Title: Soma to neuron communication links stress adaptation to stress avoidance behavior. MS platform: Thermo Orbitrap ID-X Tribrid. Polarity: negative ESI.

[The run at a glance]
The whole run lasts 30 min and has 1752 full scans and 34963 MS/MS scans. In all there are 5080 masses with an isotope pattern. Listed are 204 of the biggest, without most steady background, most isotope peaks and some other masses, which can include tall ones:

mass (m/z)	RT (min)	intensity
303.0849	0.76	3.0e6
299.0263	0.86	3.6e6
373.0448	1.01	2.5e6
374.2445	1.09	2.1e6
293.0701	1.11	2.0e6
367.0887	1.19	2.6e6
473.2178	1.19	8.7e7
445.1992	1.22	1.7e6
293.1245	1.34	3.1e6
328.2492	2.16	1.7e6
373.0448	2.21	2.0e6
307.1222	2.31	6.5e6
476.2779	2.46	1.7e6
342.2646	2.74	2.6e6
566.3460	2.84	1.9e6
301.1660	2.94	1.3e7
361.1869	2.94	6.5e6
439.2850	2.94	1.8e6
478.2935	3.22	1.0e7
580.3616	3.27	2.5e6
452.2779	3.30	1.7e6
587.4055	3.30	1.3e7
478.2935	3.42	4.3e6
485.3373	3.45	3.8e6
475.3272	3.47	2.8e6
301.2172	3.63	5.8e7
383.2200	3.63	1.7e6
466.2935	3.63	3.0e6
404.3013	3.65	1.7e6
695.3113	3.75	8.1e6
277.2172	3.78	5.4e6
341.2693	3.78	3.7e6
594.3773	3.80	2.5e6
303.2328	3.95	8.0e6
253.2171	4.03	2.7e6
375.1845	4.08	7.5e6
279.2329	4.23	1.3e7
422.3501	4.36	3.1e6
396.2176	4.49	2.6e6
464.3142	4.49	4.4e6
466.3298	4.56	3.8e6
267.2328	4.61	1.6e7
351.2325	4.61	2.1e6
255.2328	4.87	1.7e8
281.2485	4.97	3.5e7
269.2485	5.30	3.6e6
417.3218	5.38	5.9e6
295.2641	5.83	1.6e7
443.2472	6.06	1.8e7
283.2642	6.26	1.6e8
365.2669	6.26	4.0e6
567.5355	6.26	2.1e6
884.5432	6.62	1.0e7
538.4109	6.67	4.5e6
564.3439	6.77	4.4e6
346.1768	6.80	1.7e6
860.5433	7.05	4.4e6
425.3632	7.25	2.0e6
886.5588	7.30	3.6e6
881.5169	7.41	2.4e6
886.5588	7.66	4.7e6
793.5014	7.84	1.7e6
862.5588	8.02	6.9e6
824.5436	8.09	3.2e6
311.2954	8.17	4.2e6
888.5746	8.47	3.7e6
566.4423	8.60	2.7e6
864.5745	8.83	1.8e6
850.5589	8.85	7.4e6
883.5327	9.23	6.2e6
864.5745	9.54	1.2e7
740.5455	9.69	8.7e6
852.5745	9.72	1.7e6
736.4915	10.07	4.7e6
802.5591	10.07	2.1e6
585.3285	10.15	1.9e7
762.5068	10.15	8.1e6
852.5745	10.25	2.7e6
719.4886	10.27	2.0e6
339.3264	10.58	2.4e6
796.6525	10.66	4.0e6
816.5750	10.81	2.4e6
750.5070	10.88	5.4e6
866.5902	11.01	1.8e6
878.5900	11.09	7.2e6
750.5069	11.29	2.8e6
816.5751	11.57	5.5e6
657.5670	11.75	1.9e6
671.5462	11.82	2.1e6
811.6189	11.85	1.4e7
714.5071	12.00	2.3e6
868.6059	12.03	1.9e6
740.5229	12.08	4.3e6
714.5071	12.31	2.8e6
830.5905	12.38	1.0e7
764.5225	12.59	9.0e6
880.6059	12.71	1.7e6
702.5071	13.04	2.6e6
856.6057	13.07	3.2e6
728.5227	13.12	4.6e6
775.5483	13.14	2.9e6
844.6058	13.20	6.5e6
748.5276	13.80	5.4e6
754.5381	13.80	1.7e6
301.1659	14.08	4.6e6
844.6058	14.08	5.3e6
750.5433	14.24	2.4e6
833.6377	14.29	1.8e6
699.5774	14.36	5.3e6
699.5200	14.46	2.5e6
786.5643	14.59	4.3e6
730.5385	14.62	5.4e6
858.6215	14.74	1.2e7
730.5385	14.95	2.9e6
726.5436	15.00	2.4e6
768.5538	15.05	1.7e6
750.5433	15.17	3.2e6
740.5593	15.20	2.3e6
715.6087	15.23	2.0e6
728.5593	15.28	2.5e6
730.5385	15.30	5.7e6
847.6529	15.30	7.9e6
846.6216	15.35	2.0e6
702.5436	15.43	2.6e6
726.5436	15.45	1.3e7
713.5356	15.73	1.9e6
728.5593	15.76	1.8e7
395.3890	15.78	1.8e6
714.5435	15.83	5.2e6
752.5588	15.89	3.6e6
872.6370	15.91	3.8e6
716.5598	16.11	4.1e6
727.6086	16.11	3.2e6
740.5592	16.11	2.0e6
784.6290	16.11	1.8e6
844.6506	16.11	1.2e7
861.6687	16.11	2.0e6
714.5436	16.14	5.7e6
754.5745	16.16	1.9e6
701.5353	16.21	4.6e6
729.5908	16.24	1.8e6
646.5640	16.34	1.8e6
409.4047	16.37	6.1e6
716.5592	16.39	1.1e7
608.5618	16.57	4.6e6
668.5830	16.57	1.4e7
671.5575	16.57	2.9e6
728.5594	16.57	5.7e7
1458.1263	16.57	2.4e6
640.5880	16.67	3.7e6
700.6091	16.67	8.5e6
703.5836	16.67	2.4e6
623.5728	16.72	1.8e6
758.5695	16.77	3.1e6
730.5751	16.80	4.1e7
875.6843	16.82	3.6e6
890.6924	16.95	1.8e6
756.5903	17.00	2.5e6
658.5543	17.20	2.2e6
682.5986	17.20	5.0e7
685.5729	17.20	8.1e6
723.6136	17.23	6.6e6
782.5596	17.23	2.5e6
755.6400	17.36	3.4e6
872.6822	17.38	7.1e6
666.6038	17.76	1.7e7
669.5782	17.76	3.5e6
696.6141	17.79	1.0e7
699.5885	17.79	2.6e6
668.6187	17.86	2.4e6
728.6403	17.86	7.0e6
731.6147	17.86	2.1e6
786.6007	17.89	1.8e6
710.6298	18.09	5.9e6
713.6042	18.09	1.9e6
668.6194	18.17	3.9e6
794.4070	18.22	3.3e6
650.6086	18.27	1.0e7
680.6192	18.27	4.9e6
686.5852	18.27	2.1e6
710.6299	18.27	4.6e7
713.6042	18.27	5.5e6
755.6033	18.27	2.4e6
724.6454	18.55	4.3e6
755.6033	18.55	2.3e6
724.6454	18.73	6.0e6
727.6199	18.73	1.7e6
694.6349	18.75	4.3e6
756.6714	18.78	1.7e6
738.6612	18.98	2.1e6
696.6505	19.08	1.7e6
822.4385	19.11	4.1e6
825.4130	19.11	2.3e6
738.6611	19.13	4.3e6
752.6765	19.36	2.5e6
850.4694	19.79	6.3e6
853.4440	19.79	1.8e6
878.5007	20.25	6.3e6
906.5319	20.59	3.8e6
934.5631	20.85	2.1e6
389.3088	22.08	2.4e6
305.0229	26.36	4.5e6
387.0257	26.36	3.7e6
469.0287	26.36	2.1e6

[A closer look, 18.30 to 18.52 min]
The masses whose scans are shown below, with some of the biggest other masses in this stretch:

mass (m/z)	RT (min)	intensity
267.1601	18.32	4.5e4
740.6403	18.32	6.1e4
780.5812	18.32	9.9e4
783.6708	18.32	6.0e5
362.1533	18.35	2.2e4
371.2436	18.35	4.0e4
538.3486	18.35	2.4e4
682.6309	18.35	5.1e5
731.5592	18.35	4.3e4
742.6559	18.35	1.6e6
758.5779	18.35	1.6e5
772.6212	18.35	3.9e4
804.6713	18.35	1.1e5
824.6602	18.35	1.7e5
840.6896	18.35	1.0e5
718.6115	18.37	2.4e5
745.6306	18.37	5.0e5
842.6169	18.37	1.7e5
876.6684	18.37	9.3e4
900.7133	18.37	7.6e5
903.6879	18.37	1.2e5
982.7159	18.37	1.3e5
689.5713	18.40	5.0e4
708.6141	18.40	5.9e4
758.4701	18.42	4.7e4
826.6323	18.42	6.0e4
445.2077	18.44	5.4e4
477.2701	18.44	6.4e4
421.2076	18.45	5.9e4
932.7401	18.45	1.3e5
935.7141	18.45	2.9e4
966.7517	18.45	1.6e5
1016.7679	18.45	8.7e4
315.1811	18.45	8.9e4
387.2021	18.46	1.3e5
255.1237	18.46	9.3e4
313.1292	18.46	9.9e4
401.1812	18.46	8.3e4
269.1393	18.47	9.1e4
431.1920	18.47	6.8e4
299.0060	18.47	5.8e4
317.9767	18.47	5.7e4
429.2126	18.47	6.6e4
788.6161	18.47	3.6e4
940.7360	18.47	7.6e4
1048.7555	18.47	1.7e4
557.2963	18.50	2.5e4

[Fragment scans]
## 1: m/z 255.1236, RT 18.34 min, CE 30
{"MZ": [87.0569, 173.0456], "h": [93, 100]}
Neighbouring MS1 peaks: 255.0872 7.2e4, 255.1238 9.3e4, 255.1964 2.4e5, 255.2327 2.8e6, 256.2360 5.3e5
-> Ion formula probably C13H19O5-. This scan alone may not settle the call. (p = 0.87) The spectrum may be mixed.

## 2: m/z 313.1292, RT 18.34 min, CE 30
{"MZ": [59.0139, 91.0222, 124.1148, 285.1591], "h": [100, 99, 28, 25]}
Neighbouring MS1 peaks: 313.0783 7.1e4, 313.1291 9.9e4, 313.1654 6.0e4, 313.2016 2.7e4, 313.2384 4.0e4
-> Ion formula probably C15H21O7-. This ion alone may not settle the call. The spectrum may be mixed.

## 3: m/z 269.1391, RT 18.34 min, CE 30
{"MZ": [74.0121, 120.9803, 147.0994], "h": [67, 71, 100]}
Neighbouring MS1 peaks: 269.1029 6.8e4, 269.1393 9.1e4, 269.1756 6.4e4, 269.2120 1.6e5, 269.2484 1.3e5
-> Ion formula probably C14H21O5-. This scan alone may not settle the call. The spectrum may be mixed.

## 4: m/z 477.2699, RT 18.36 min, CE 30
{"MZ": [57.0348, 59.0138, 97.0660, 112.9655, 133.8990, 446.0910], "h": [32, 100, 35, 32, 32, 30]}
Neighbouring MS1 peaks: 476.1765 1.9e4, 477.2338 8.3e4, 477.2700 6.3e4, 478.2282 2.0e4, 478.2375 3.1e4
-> Ion formula probably C23H41O10-. This ion alone may not settle the call. (p = 0.68) The spectrum may be mixed.

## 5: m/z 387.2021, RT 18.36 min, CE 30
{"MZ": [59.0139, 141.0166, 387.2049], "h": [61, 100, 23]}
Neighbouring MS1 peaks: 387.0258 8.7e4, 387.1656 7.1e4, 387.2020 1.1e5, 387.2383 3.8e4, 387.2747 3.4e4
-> Ion formula probably C19H31O8-. This scan alone may not settle the call. Some main peaks are unassigned, so the spectrum may be mixed. The spectrum may be mixed.

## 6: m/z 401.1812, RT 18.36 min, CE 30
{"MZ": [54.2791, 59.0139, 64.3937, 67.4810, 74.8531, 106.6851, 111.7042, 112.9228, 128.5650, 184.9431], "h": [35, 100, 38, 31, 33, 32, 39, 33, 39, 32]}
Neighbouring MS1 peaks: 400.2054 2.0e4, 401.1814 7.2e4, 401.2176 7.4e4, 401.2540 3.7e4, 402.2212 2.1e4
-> Ion formula probably C19H29O9-. Some main peaks are unassigned, so the spectrum may be mixed. The spectrum may be mixed.

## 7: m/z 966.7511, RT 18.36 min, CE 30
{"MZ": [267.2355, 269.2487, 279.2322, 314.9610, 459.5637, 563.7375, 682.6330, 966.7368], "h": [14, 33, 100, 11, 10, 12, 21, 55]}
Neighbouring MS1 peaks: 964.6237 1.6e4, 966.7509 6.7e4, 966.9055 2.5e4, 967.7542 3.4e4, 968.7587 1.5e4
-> C56H105NO9P-; most likely C56H106NO9P as [M-H]-. No structure assigned. (p = 0.84). Likely class: Glycerophospholipids.
Candidates for C56H106NO9P [M-H]-, with the chance of each:
- 0.20 CCCCCC=CCC=CCCCCCCCC(=O)OC(COC(=O)CCCCCCCCCCCCCCCC)COP(=O)(O)OCCNC(=O)CCCCCCCCCCCCCCC
- 0.05 CCCCCC=CCC=CCCCCCCCC(=O)OCC(COP(=O)(O)OCCNC(=O)CCCCCCCCCCCCCCC)OC(=O)CCCCCCCCCCCCCCCC
- 0.75 not listed

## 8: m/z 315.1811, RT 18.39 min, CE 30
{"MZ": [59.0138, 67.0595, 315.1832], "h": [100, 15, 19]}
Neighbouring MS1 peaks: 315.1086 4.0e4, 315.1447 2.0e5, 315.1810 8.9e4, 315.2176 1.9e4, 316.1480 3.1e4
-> Ion formula C16H27O6-; adduct and structure open. This scan alone may not settle the call. (p = 0.97) The spectrum may be mixed.

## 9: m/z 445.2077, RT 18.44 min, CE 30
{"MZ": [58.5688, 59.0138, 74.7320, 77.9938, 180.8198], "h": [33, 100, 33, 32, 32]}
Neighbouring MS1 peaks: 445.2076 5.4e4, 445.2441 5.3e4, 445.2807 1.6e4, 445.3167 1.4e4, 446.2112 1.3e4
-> Ion formula probably C21H33O10-. This scan alone may not settle the call. Some main peaks are unassigned, so the spectrum may be mixed. The spectrum may be mixed.

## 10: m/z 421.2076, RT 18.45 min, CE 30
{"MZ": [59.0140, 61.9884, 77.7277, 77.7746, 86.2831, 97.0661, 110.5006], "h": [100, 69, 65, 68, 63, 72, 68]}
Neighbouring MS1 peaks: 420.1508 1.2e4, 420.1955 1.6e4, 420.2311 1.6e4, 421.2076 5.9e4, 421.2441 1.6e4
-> Ion formula C19H33O10-; adduct and structure open. This ion alone may not settle the call. Some main peaks are unassigned, so the spectrum may be mixed.

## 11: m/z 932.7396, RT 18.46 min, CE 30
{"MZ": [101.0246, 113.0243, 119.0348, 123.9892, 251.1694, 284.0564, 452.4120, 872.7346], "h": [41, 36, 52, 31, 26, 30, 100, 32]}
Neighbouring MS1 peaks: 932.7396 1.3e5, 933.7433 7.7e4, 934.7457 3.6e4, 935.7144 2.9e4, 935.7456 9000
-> Assigned product ions: 452.4120 C28H54NO3-, 119.0348 C4H7O4-. Tentatively the lipid HexCer 45:0;O4 (C51H101NO10, [M+HCOO]-). (p = 0.50)

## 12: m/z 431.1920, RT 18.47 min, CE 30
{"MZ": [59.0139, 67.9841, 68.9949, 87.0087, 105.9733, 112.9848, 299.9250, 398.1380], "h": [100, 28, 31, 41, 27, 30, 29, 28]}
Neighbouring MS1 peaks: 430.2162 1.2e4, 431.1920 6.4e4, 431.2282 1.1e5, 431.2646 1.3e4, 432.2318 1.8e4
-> Ion formula probably C20H31O10-. This scan alone may not settle the call. Some main peaks are unassigned, so the spectrum may be mixed. The spectrum may be mixed.

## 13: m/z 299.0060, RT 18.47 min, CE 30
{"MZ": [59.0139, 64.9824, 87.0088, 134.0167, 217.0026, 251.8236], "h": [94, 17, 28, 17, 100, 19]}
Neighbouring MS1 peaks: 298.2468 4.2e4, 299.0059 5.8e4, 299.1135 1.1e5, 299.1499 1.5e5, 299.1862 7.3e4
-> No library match. No formula scored well. The spectrum may be mixed.

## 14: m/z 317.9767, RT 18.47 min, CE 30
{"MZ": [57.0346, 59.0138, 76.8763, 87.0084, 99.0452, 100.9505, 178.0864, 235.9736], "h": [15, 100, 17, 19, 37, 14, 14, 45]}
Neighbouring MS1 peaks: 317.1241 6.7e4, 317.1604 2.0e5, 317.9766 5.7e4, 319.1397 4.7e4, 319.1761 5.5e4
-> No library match. No formula scored well. The spectrum may be mixed.

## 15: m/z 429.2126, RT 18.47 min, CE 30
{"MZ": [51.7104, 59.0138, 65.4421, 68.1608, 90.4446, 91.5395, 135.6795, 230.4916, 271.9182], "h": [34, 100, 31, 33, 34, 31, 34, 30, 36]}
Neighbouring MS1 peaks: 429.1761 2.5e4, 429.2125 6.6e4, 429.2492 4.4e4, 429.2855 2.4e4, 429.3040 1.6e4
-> Ion formula probably C21H33O9-. This ion alone may not settle the call. Some main peaks are unassigned, so the spectrum may be mixed. The spectrum may be mixed.

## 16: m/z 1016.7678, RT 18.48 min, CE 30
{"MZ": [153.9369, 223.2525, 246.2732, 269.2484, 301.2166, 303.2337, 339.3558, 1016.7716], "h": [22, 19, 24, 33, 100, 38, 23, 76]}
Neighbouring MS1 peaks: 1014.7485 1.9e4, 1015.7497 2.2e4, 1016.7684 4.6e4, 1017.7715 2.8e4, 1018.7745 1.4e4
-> [M-H]- of C60H108NO9P; a weak lead is CCC=CCC=CCC=CCC=CCC=CCCCC(=O)OC(COC(=O)CCCCCCCCCCCCCCCC)COP(=O)(O)OCCNC(=O)CCCCCCCCCCCCCCCCC or something close to it. (p = 0.52). Likely class: Glycerophospholipids.
Candidates for C60H108NO9P [M-H]-, with the chance of each:
- 0.37 CCC=CCC=CCC=CCC=CCC=CCCCC(=O)OC(COC(=O)CCCCCCCCCCCCCCCC)COP(=O)(O)OCCNC(=O)CCCCCCCCCCCCCCCCC
- 0.17 CCC=CCC=CCC=CCC=CCC=CCCCC(=O)OCC(COP(=O)(O)OCCNC(=O)CCCCCCCCCCCCCCCCC)OC(=O)CCCCCCCCCCCCCCCC
- 0.05 CCC=CCC=CCC=CCC=CCC=CCCCC(=O)OCC(COP(=O)(O)OCCNC(=O)CCCCCCCCCCCCCCC)OC(=O)CCCCCCCCCCCCCCCCCC
- 0.04 CCC=CCC=CCC=CCC=CCC=CCCCC(=O)OCC(COP(=O)(O)OCCNC(=O)CCCCCCCCCCCCC)OC(=O)CCCCCCCCCCCCCCCCCCCC
- 0.37 not listed

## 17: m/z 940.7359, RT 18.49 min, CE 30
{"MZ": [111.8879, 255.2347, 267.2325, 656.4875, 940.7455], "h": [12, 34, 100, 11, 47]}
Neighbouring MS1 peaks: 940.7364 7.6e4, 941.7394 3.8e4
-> Ion formula probably C54H103NO9P-. (p = 0.58)

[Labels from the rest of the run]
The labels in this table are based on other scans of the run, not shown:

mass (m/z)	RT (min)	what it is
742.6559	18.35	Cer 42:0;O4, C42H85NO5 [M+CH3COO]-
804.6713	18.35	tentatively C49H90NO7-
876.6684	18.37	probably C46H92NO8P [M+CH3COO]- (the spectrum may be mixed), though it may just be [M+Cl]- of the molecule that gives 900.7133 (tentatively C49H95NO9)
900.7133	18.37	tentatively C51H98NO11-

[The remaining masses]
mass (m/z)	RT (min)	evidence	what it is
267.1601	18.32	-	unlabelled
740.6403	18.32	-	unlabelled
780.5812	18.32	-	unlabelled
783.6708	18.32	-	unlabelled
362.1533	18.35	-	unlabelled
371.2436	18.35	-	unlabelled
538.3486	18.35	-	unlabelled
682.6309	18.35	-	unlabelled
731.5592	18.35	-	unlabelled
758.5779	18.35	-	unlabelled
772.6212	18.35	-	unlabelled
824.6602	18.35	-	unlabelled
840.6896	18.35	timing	probably [M-H]- of the molecule that gives 900.7133 (tentatively C49H95NO9)
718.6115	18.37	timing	probably [M+Cl]- of the molecule that gives 742.6559 (Cer 42:0;O4)
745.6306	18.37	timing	probably [M+NO3]- of the molecule that gives 742.6559 (Cer 42:0;O4)
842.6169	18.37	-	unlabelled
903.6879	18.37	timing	probably [M+NO3]- of the molecule that gives 900.7133 (tentatively C49H95NO9)
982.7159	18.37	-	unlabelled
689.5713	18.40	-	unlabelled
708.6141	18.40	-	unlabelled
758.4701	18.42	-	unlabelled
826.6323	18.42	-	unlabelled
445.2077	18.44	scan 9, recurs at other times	tentatively C21H33O10- (the spectrum may be mixed) (perhaps background, or a peak's tail)
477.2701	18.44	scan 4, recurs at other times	tentatively C23H41O10- (the spectrum may be mixed) (perhaps background, or a peak's tail)
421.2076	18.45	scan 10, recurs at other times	probably C19H33O10- (the spectrum may be mixed) (perhaps background, or a peak's tail)
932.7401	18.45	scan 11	tentatively HexCer 45:0;O4, C51H101NO10 [M+HCOO]-
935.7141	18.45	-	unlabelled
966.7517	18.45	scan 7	probably C56H106NO9P [M-H]-
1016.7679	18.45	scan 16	tentatively CCC=CCC=CCC=CCC=CCC=CCCCC(=O)OC(COC(=O)CCCCCCCCCCCCCCCC)COP(=O)(O)OCCNC(=O)CCCCCCCCCCCCCCCCC or an isomer, C60H108NO9P [M-H]-
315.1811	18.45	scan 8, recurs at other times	probably C16H27O6- (the spectrum may be mixed) (perhaps background, or a peak's tail)
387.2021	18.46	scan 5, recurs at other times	tentatively C19H31O8- (the spectrum may be mixed) (perhaps background, or a peak's tail)
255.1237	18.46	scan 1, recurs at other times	tentatively C13H19O5- (the spectrum may be mixed) (perhaps background, or a peak's tail)
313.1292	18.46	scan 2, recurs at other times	tentatively C15H21O7- (the spectrum may be mixed) (perhaps background, or a peak's tail)
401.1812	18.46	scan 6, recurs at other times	tentatively C19H29O9- (the spectrum may be mixed) (perhaps background, or a peak's tail)
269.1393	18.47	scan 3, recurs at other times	tentatively C14H21O5- (the spectrum may be mixed) (perhaps background, or a peak's tail)
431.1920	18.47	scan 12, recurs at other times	tentatively C20H31O10- (the spectrum may be mixed) (perhaps background, or a peak's tail)
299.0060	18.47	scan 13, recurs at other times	unlabelled (perhaps background, or a peak's tail)
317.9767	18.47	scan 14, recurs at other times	unlabelled (perhaps background, or a peak's tail)
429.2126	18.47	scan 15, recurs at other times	tentatively C21H33O9- (the spectrum may be mixed) (perhaps background, or a peak's tail)
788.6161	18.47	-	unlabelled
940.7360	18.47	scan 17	tentatively C54H103NO9P-
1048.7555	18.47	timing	probably [M-H+CH3COONa]- of the molecule that gives 966.7517 (C56H106NO9P)
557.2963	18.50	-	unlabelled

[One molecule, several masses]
- At 18.35 min, 3 masses probably come from one molecule, Cer 42:0;O4 (C42H85NO5): 742.6559 [M+CH3COO]-, 718.6115 [M+Cl]- and 745.6306 [M+NO3]-.
- At 18.37 min, 3 masses probably come from one molecule, C49H95NO9: 900.7133 [M+CH3COO]-, 840.6896 [M-H]- and 903.6879 [M+NO3]-.
- At 18.45 min, 2 masses probably come from one molecule, C56H106NO9P: 966.7517 [M-H]- and 1048.7555 [M-H+CH3COONa]-.